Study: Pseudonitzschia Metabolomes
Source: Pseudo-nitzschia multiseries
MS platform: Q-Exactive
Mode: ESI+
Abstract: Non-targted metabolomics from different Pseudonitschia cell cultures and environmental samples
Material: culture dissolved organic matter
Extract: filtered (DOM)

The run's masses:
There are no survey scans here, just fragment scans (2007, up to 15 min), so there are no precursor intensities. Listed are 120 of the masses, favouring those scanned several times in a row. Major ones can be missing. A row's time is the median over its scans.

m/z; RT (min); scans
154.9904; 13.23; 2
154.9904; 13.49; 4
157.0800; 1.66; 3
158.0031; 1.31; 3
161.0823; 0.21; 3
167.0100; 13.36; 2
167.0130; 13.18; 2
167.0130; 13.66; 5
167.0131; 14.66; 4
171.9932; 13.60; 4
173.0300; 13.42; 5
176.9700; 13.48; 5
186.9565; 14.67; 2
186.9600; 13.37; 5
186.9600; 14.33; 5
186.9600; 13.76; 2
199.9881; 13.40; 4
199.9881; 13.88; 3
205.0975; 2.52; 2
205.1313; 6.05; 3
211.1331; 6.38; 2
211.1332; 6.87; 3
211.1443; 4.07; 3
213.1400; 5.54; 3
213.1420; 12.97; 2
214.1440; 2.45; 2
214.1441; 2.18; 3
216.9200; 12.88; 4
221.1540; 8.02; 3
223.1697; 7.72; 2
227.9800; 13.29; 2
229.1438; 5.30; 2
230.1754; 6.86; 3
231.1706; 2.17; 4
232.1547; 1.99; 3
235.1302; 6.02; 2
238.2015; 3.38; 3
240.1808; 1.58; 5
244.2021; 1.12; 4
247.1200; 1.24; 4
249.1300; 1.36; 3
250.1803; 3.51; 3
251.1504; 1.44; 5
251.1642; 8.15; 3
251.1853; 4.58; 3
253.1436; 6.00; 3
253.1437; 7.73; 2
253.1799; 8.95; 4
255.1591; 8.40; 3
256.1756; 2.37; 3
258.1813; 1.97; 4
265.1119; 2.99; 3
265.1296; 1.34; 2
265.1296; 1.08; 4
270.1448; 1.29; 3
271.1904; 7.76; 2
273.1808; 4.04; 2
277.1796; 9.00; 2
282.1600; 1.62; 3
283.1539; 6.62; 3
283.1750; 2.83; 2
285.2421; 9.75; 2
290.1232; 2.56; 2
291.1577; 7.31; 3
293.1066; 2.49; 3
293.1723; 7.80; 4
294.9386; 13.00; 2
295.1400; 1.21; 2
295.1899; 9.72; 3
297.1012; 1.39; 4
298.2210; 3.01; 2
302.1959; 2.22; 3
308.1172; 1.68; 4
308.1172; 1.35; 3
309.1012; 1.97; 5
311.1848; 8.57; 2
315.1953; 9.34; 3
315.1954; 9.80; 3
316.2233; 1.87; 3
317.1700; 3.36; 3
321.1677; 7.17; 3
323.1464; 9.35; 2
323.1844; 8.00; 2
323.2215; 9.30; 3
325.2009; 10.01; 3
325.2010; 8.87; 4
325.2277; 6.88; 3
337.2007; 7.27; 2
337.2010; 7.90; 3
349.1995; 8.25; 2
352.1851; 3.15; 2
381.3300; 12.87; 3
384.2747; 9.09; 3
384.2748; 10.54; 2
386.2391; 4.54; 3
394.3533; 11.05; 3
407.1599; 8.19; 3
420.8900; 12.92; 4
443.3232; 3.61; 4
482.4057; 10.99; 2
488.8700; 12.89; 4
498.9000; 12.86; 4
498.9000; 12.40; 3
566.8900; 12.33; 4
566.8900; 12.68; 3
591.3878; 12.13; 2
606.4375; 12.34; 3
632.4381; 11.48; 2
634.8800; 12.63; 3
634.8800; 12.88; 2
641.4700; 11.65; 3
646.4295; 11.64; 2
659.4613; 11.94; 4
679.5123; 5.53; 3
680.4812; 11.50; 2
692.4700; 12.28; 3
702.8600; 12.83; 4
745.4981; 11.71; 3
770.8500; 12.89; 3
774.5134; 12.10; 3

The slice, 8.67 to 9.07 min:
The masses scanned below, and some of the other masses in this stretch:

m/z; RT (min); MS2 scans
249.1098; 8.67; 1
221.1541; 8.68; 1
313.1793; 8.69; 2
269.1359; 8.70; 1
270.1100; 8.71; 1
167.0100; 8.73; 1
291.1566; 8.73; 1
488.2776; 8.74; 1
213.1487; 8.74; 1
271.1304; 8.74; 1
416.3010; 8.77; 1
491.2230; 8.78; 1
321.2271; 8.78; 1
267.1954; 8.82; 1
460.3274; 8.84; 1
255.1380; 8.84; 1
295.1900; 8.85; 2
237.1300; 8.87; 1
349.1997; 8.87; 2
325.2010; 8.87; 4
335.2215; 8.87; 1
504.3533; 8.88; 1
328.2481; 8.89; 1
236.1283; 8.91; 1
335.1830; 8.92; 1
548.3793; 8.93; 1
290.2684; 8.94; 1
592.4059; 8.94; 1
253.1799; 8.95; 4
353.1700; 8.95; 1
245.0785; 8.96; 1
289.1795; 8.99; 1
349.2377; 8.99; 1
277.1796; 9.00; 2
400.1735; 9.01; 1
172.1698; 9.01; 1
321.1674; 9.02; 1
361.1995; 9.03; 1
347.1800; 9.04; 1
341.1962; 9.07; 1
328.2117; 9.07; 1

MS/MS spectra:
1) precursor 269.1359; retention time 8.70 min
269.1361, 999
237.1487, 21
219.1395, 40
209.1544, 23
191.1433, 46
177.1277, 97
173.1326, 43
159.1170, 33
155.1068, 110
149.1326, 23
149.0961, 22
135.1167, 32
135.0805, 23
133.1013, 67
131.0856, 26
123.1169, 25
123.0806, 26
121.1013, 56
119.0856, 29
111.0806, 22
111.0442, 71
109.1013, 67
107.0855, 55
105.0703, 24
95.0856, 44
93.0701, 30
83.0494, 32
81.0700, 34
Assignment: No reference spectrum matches. No formula scored well. Low-mass fragments fit 159.1170 C12H15+, 155.1068 C9H15O2+, 133.1013 C10H13+, 131.0856 C10H11+, 123.1169 C9H15+, 119.0856 C9H11+, 111.0806 C7H11O+, 109.1013 C8H13+, 107.0855 C8H11+, 105.0703 C8H9+, 95.0856 C7H11+, 93.0701 C7H9+, 83.0494 C5H7O+, 81.0700 C6H9+.

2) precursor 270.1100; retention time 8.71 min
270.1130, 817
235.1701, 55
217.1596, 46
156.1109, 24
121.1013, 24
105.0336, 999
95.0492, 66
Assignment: Tentative composition C16H16NO3+.
Assigned peaks:
m/z 95.0492 C6H7O+
m/z 105.0336 C7H5O+
m/z 270.1130 precursor

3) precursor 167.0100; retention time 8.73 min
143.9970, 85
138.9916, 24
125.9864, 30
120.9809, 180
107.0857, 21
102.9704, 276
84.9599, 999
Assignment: Probably not a sample metabolite as such: calcium adduct ion, CaC3H8N2O2Na+.

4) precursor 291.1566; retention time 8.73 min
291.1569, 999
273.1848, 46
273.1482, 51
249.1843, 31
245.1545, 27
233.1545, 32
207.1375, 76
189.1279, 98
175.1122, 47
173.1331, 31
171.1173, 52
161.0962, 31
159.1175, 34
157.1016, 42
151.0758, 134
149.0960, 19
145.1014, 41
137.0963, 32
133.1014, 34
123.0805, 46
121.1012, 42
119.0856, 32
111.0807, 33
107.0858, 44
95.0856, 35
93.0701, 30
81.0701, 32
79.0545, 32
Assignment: Ion C15H24NaO4+, likely [M+Na]+ of C15H24O4; structure open.
Assigned peaks:
m/z 79.0545 C6H7+
m/z 81.0701 C6H9+
m/z 93.0701 C7H9+
m/z 95.0856 C7H11+
m/z 107.0858 C8H11+
m/z 111.0807 C7H11O+
m/z 119.0856 C9H11+
m/z 121.1012 C9H13+
m/z 123.0805 C8H11O+
m/z 133.1014 C10H13+
m/z 137.0963 C9H13O+
m/z 145.1014 C11H13+
m/z 149.0960 C10H13O+
m/z 151.0758 C9H11O2+
m/z 157.1016 C12H13+
m/z 159.1175 C12H15+
m/z 161.0962 C11H13O+
m/z 171.1173 C13H15+
m/z 173.1331 C13H17+
m/z 175.1122 C12H15O+
m/z 189.1279 C13H17O+
m/z 207.1375 C13H19O2+ loss of C2H5NaO2
m/z 233.1545 C15H21O2+
m/z 291.1569 precursor

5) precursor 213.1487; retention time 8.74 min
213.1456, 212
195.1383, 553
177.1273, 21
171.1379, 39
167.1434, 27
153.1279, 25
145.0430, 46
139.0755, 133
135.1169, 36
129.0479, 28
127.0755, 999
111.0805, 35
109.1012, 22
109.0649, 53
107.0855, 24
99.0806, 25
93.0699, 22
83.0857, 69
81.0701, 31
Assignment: The ion is C12H21O3+.
Assigned peaks:
m/z 83.0857 C6H11+
m/z 109.0649 C7H9O+
m/z 127.0755 C7H11O2+ loss of C5H10O
m/z 139.0755 C8H11O2+ loss of C4H10O
m/z 195.1383 C12H19O2+ loss of H2O

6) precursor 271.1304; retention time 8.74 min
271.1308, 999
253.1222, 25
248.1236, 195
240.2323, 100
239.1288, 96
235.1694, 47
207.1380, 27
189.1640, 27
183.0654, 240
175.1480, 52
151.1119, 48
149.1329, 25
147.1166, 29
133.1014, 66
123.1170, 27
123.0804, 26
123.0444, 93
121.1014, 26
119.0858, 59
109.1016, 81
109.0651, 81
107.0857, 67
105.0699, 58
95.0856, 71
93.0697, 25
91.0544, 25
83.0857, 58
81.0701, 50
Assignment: Tentative composition C15H20NaO3+. Another ion of the same compound would help confirm this.
Assigned peaks:
m/z 81.0701 C6H9+
m/z 83.0857 C6H11+
m/z 91.0544 C7H7+
m/z 93.0697 C7H9+
m/z 95.0856 C7H11+
m/z 105.0699 C8H9+
m/z 107.0857 C8H11+
m/z 109.0651 C7H9O+
m/z 109.1016 C8H13+
m/z 119.0858 C9H11+
m/z 121.1014 C9H13+
m/z 123.0444 C7H7O2+
m/z 123.0804 C8H11O+
m/z 123.1170 C9H15+
m/z 133.1014 C10H13+
m/z 147.1166 C11H15+
m/z 149.1329 C11H17+
m/z 151.1119 C10H15O+
m/z 175.1480 C13H19+ loss of C2HNaO3
m/z 207.1380 C13H19O2+ loss of C2HNaO
m/z 271.1308 precursor

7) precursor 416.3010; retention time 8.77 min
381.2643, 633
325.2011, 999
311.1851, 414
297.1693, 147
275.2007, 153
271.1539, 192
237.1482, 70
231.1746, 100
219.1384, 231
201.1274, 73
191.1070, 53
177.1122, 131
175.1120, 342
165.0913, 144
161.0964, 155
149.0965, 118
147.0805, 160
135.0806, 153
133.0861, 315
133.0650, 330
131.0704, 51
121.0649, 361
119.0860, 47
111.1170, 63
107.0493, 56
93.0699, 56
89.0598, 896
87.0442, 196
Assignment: Ion C22H42NO6+, likely [M+NH4]+ of C22H38O6; structure open.
Assigned peaks:
m/z 87.0442 C4H7O2+
m/z 93.0699 C7H9+
m/z 107.0493 C7H7O+
m/z 111.1170 C8H15+
m/z 119.0860 C9H11+
m/z 121.0649 C8H9O+
m/z 131.0704 C6H11O3+
m/z 133.0650 C9H9O+
m/z 135.0806 C9H11O+
m/z 147.0805 C10H11O+
m/z 149.0965 C10H13O+
m/z 161.0964 C11H13O+
m/z 165.0913 C10H13O2+
m/z 175.1120 C12H15O+
m/z 191.1070 C12H15O2+
m/z 201.1274 C14H17O+
m/z 219.1384 C14H19O2+
m/z 271.1539 C14H23O5+
m/z 381.2643 C22H37O5+ loss of H2O + NH3

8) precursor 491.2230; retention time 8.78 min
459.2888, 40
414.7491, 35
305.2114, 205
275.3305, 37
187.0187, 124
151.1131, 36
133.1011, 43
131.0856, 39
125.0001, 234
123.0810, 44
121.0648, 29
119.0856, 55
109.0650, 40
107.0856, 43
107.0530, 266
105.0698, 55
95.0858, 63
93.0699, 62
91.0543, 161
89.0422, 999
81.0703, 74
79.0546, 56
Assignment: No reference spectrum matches. No formula scored well. Low-mass fragments fit 119.0856 C9H11+, 105.0698 C8H9+, 95.0858 C7H11+, 93.0699 C7H9+, 91.0543 C7H7+, 81.0703 C6H9+, 79.0546 C6H7+. Possible markers: 91.0543 (benzyl or tropylium).

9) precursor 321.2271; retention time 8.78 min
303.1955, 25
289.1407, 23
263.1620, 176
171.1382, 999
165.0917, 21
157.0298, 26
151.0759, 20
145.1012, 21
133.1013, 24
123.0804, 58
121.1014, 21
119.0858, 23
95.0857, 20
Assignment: Ion C16H33O6+, likely [M+H]+ of C16H32O6; structure open. Class: Fatty Acyls.
Assigned peaks:
m/z 123.0804 C8H11O+
m/z 171.1382 C10H19O2+
Chance of each structure for C16H32O6 [M+H]+:
2-[2-[2-(2-hydroxyethoxy)ethoxy]ethoxy]ethyl octanoate, CCCCCCCC(=O)OCCOCCOCCOCCO 24%
none of these 76%

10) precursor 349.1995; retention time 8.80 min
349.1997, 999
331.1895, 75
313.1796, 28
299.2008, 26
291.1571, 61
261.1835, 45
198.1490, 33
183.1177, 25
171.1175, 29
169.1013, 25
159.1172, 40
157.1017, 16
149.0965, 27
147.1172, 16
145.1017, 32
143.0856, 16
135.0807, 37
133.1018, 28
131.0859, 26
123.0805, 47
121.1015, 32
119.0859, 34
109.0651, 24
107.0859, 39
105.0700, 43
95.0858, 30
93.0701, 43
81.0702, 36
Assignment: Tentative composition C18H30NaO5+. This scan alone may not settle the call.
Assigned peaks:
m/z 81.0702 C6H9+
m/z 93.0701 C7H9+
m/z 95.0858 C7H11+
m/z 105.0700 C8H9+
m/z 107.0859 C8H11+
m/z 109.0651 C7H9O+
m/z 119.0859 C9H11+
m/z 121.1015 C9H13+
m/z 123.0805 C8H11O+
m/z 131.0859 C10H11+
m/z 133.1018 C10H13+
m/z 135.0807 C9H11O+
m/z 143.0856 C11H11+
m/z 145.1017 C11H13+
m/z 147.1172 C11H15+
m/z 149.0965 C10H13O+
m/z 157.1017 C12H13+
m/z 159.1172 C12H15+
m/z 169.1013 C13H13+
m/z 171.1175 C13H15+
m/z 183.1177 C14H15+
m/z 261.1835 C15H26NaO2+ loss of C3H4O3
m/z 291.1571 C15H24NaO4+ loss of C3H6O
m/z 331.1895 C18H28NaO4+ loss of H2O
m/z 349.1997 precursor

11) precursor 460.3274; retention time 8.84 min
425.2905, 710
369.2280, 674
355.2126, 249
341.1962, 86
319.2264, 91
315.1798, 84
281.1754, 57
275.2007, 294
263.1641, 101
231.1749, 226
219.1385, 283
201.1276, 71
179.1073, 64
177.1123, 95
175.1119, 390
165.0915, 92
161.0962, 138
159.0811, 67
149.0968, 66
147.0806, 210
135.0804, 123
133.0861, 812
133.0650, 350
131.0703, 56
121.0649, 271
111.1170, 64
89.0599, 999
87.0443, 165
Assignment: Ion C24H46NO7+, likely [M+NH4]+ of C24H42O7; structure open. Class: Benzene and substituted derivatives.
Assigned peaks:
m/z 87.0443 C4H7O2+
m/z 111.1170 C8H15+
m/z 121.0649 C8H9O+
m/z 131.0703 C6H11O3+
m/z 133.0650 C9H9O+
m/z 135.0804 C9H11O+
m/z 147.0806 C10H11O+
m/z 149.0968 C10H13O+
m/z 159.0811 C11H11O+
m/z 161.0962 C11H13O+
m/z 165.0915 C10H13O2+
m/z 175.1119 C12H15O+
m/z 179.1073 C11H15O2+
m/z 201.1276 C14H17O+
m/z 219.1385 C14H19O2+
m/z 231.1749 C16H23O+
m/z 315.1798 C16H27O6+
m/z 425.2905 C24H41O6+ loss of H2O + NH3

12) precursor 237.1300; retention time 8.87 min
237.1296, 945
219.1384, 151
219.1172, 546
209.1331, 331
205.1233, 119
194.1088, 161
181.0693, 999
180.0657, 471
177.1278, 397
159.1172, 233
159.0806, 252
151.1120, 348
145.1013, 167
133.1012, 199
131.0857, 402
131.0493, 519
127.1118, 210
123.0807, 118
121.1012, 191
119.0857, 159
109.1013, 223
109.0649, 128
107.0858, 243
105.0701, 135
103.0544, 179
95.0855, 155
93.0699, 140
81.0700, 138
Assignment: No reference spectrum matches. No formula scored well. Low-mass fragments fit 159.1172 C12H15+, 151.1120 C10H15O+, 145.1013 C11H13+, 133.1012 C10H13+, 131.0857 C10H11+, 127.1118 C8H15O+, 123.0807 C8H11O+, 121.1012 C9H13+, 119.0857 C9H11+, 109.1013 C8H13+, 109.0649 C7H9O+, 107.0858 C8H11+, 105.0701 C8H9+, 103.0544 C8H7+, 95.0855 C7H11+, 93.0699 C7H9+, 81.0700 C6H9+.

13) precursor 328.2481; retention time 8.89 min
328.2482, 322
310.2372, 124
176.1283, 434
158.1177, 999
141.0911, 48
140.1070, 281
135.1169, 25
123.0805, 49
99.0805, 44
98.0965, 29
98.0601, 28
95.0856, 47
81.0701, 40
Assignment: Likely CC(C)CC1NC(=O)CCCCCCCC(C)OC(=O)CC1O or a close isomer (C18H33NO4, [M+H]+).
Assigned peaks:
m/z 95.0856 C7H11+
m/z 99.0805 C6H11O+
m/z 123.0805 C8H11O+
m/z 140.1070 C8H14NO+
m/z 141.0911 C8H13O2+
m/z 158.1177 C8H16NO2+
m/z 176.1283 C8H18NO3+
m/z 310.2372 C18H32NO3+ loss of H2O
m/z 328.2482 precursor
Chance of each structure for C18H33NO4 [M+H]+:
CC(C)CC1NC(=O)CCCCCCCC(C)OC(=O)CC1O 32%
none of these 68%

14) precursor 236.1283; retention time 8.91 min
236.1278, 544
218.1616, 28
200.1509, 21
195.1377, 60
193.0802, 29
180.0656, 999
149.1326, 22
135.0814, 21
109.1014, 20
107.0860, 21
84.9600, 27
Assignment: Ion C13H18NO3+, likely [M+H]+ of C13H17NO3; structure open.
Assigned peaks:
m/z 180.0656 C9H10NO3+ loss of C4H8
m/z 236.1278 precursor

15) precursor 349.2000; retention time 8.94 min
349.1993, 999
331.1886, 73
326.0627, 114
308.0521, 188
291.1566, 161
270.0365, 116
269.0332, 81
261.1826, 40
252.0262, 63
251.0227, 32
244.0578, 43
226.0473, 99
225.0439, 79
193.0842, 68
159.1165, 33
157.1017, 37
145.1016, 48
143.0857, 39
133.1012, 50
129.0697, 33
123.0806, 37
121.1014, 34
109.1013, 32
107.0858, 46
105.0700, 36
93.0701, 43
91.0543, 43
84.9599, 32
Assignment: Ion C18H30NaO5+, likely [M+Na]+ of C18H30O5; structure open.
Assigned peaks:
m/z 91.0543 C7H7+
m/z 93.0701 C7H9+
m/z 105.0700 C8H9+
m/z 107.0858 C8H11+
m/z 109.1013 C8H13+
m/z 121.1014 C9H13+
m/z 123.0806 C8H11O+
m/z 129.0697 C10H9+
m/z 133.1012 C10H13+
m/z 143.0857 C11H11+
m/z 145.1016 C11H13+
m/z 157.1017 C12H13+
m/z 159.1165 C12H15+
m/z 193.0842 C9H14NaO3+
m/z 261.1826 C15H26NaO2+ loss of C3H4O3
m/z 291.1566 C15H24NaO4+ loss of C3H6O
m/z 331.1886 C18H28NaO4+ loss of H2O
m/z 349.1993 precursor

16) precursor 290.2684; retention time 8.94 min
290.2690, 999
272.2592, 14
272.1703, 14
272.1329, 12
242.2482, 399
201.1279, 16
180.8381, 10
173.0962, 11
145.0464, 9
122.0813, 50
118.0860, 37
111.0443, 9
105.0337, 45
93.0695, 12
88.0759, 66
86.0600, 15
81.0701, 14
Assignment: Ion C16H36NO3+, likely [M+H]+ of C16H35NO3; structure open. Class: Organonitrogen compounds.
Assigned peaks:
m/z 88.0759 C4H10NO+
m/z 118.0860 C5H12NO2+
m/z 122.0813 C4H12NO3+
m/z 242.2482 C15H32NO+ loss of CH4O2
m/z 290.2690 precursor
Chance of each structure for C16H35NO3 [M+H]+:
N,N-bis(2-hydroxyethyl)dodecan-1-amine oxide, CCCCCCCCCCCC[N+]([O-])(CCO)CCO 46%
none of these 54%

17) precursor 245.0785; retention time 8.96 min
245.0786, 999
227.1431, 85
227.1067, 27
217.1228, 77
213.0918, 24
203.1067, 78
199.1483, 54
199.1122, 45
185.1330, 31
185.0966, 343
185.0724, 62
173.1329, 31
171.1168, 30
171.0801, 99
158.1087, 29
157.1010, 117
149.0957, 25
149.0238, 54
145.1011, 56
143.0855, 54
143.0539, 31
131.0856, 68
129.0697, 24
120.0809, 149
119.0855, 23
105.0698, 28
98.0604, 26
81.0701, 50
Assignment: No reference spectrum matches. No formula scored well. Low-mass fragments fit 145.1011 C11H13+, 143.0855 C11H11+, 131.0856 C10H11+, 129.0697 C10H9+, 119.0855 C9H11+, 105.0698 C8H9+, 98.0604 C5H8NO+, 81.0701 C6H9+.

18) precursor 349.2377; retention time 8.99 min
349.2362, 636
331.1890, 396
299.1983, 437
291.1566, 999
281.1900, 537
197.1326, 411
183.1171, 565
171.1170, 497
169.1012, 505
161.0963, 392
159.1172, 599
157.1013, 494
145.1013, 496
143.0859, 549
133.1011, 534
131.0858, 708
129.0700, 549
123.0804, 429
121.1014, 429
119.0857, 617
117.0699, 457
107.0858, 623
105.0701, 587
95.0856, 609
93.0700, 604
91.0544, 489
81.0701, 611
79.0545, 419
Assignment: The ion is C21H33O4+.
Assigned peaks:
m/z 79.0545 C6H7+
m/z 81.0701 C6H9+
m/z 91.0544 C7H7+
m/z 93.0700 C7H9+
m/z 95.0856 C7H11+
m/z 105.0701 C8H9+
m/z 107.0858 C8H11+
m/z 117.0699 C9H9+
m/z 119.0857 C9H11+
m/z 121.1014 C9H13+
m/z 123.0804 C8H11O+
m/z 129.0700 C10H9+
m/z 131.0858 C10H11+
m/z 133.1011 C10H13+
m/z 143.0859 C11H11+
m/z 145.1013 C11H13+
m/z 157.1013 C12H13+
m/z 159.1172 C12H15+
m/z 161.0963 C11H13O+
m/z 169.1012 C13H13+
m/z 171.1170 C13H15+
m/z 183.1171 C14H15+
m/z 281.1900 C20H25O+
m/z 349.2362 precursor

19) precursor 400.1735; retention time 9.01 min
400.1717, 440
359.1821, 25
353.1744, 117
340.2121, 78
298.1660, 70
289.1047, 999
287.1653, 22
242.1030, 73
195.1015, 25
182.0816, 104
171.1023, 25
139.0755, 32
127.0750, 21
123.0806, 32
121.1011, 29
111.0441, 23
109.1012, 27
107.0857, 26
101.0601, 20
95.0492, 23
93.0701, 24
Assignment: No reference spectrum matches. Tentative formulas, best first: C20H27NNaO6+ 0.17.

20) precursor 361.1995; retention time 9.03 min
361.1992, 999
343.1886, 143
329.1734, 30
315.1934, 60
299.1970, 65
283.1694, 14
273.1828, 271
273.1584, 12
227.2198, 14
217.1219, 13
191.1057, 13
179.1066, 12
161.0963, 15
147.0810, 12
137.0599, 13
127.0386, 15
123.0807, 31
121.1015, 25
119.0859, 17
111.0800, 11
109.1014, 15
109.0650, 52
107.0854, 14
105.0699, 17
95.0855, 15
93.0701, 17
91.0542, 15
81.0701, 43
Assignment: Tentative composition C19H30NaO5+. This scan alone may not settle the call.
Assigned peaks:
m/z 81.0701 C6H9+
m/z 91.0542 C7H7+
m/z 93.0701 C7H9+
m/z 95.0855 C7H11+
m/z 105.0699 C8H9+
m/z 107.0854 C8H11+
m/z 109.0650 C7H9O+
m/z 109.1014 C8H13+
m/z 119.0859 C9H11+
m/z 121.1015 C9H13+
m/z 123.0807 C8H11O+
m/z 127.0386 C6H7O3+
m/z 137.0599 C8H9O2+
m/z 147.0810 C10H11O+
m/z 161.0963 C11H13O+
m/z 179.1066 C11H15O2+
m/z 217.1219 C14H17O2+
m/z 273.1828 C16H26NaO2+ loss of C3H4O3
m/z 283.1694 C19H23O2+
m/z 315.1934 C18H28NaO3+ loss of CH2O2
m/z 329.1734 C18H26NaO4+ loss of CH4O
m/z 343.1886 C19H28NaO4+ loss of H2O
m/z 361.1992 precursor
Chance of each structure for C19H30O5 [M+Na]+:
idebenone, COC1=C(OC)C(=O)C(CCCCCCCCCCO)=C(C)C1=O 14%
Dodecyl gallate, CCCCCCCCCCCCOC(=O)c1cc(O)c(O)c(O)c1 3%
none of these 83%

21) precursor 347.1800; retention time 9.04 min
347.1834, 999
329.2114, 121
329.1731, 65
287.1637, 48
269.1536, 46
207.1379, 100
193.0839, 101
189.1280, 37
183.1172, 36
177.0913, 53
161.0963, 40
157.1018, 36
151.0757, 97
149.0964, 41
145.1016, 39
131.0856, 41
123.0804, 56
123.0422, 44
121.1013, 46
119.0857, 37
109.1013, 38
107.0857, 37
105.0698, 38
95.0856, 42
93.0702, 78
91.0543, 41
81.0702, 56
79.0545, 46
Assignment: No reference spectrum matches. No formula scored well. Low-mass fragments fit 157.1018 C12H13+, 151.0757 C9H11O2+, 149.0964 C10H13O+, 145.1016 C11H13+, 131.0856 C10H11+, 123.0804 C8H11O+, 121.1013 C9H13+, 119.0857 C9H11+, 109.1013 C8H13+, 107.0857 C8H11+, 105.0698 C8H9+, 95.0856 C7H11+, 93.0702 C7H9+, 91.0543 C7H7+, 81.0702 C6H9+, 79.0545 C6H7+. Possible markers: 91.0543 (benzyl or tropylium).

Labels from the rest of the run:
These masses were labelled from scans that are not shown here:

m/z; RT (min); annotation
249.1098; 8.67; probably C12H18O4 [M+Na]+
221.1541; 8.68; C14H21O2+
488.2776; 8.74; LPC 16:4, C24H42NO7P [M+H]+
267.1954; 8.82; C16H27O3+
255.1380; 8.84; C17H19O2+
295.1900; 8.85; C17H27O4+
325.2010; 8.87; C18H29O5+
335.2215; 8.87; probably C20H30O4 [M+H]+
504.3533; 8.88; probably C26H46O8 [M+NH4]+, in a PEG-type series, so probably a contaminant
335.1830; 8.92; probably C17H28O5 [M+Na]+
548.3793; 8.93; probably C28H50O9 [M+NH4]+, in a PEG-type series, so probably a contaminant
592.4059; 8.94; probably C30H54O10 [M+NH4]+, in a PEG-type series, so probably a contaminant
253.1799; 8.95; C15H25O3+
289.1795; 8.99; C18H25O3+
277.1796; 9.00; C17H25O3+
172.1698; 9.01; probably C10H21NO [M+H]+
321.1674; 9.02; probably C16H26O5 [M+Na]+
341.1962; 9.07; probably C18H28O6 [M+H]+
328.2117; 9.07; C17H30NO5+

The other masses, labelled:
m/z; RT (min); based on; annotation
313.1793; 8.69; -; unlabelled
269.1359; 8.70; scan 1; unlabelled
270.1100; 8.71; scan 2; tentatively C16H16NO3+
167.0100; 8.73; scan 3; probably a calcium adduct ion
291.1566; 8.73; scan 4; probably C15H24O4 [M+Na]+
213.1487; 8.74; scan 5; C12H21O3+
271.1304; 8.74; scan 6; tentatively C15H20NaO3+
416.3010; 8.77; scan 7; probably C22H38O6 [M+NH4]+, in a PEG-type series, so probably a contaminant
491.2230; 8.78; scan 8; unlabelled
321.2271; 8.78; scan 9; probably C16H32O6 [M+H]+
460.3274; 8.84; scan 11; probably C24H42O7 [M+NH4]+, in a PEG-type series, so probably a contaminant
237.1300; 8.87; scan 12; unlabelled
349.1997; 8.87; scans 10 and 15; probably C18H30O5 [M+Na]+
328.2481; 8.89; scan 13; likely CC(C)CC1NC(=O)CCCCCCCC(C)OC(=O)CC1O or an isomer, C18H33NO4 [M+H]+
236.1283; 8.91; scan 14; probably C13H17NO3 [M+H]+
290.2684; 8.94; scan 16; probably C16H35NO3 [M+H]+
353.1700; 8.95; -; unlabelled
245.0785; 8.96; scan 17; unlabelled
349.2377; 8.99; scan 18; C21H33O4+
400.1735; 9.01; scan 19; unlabelled
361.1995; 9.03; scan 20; tentatively C19H30NaO5+
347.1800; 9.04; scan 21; unlabelled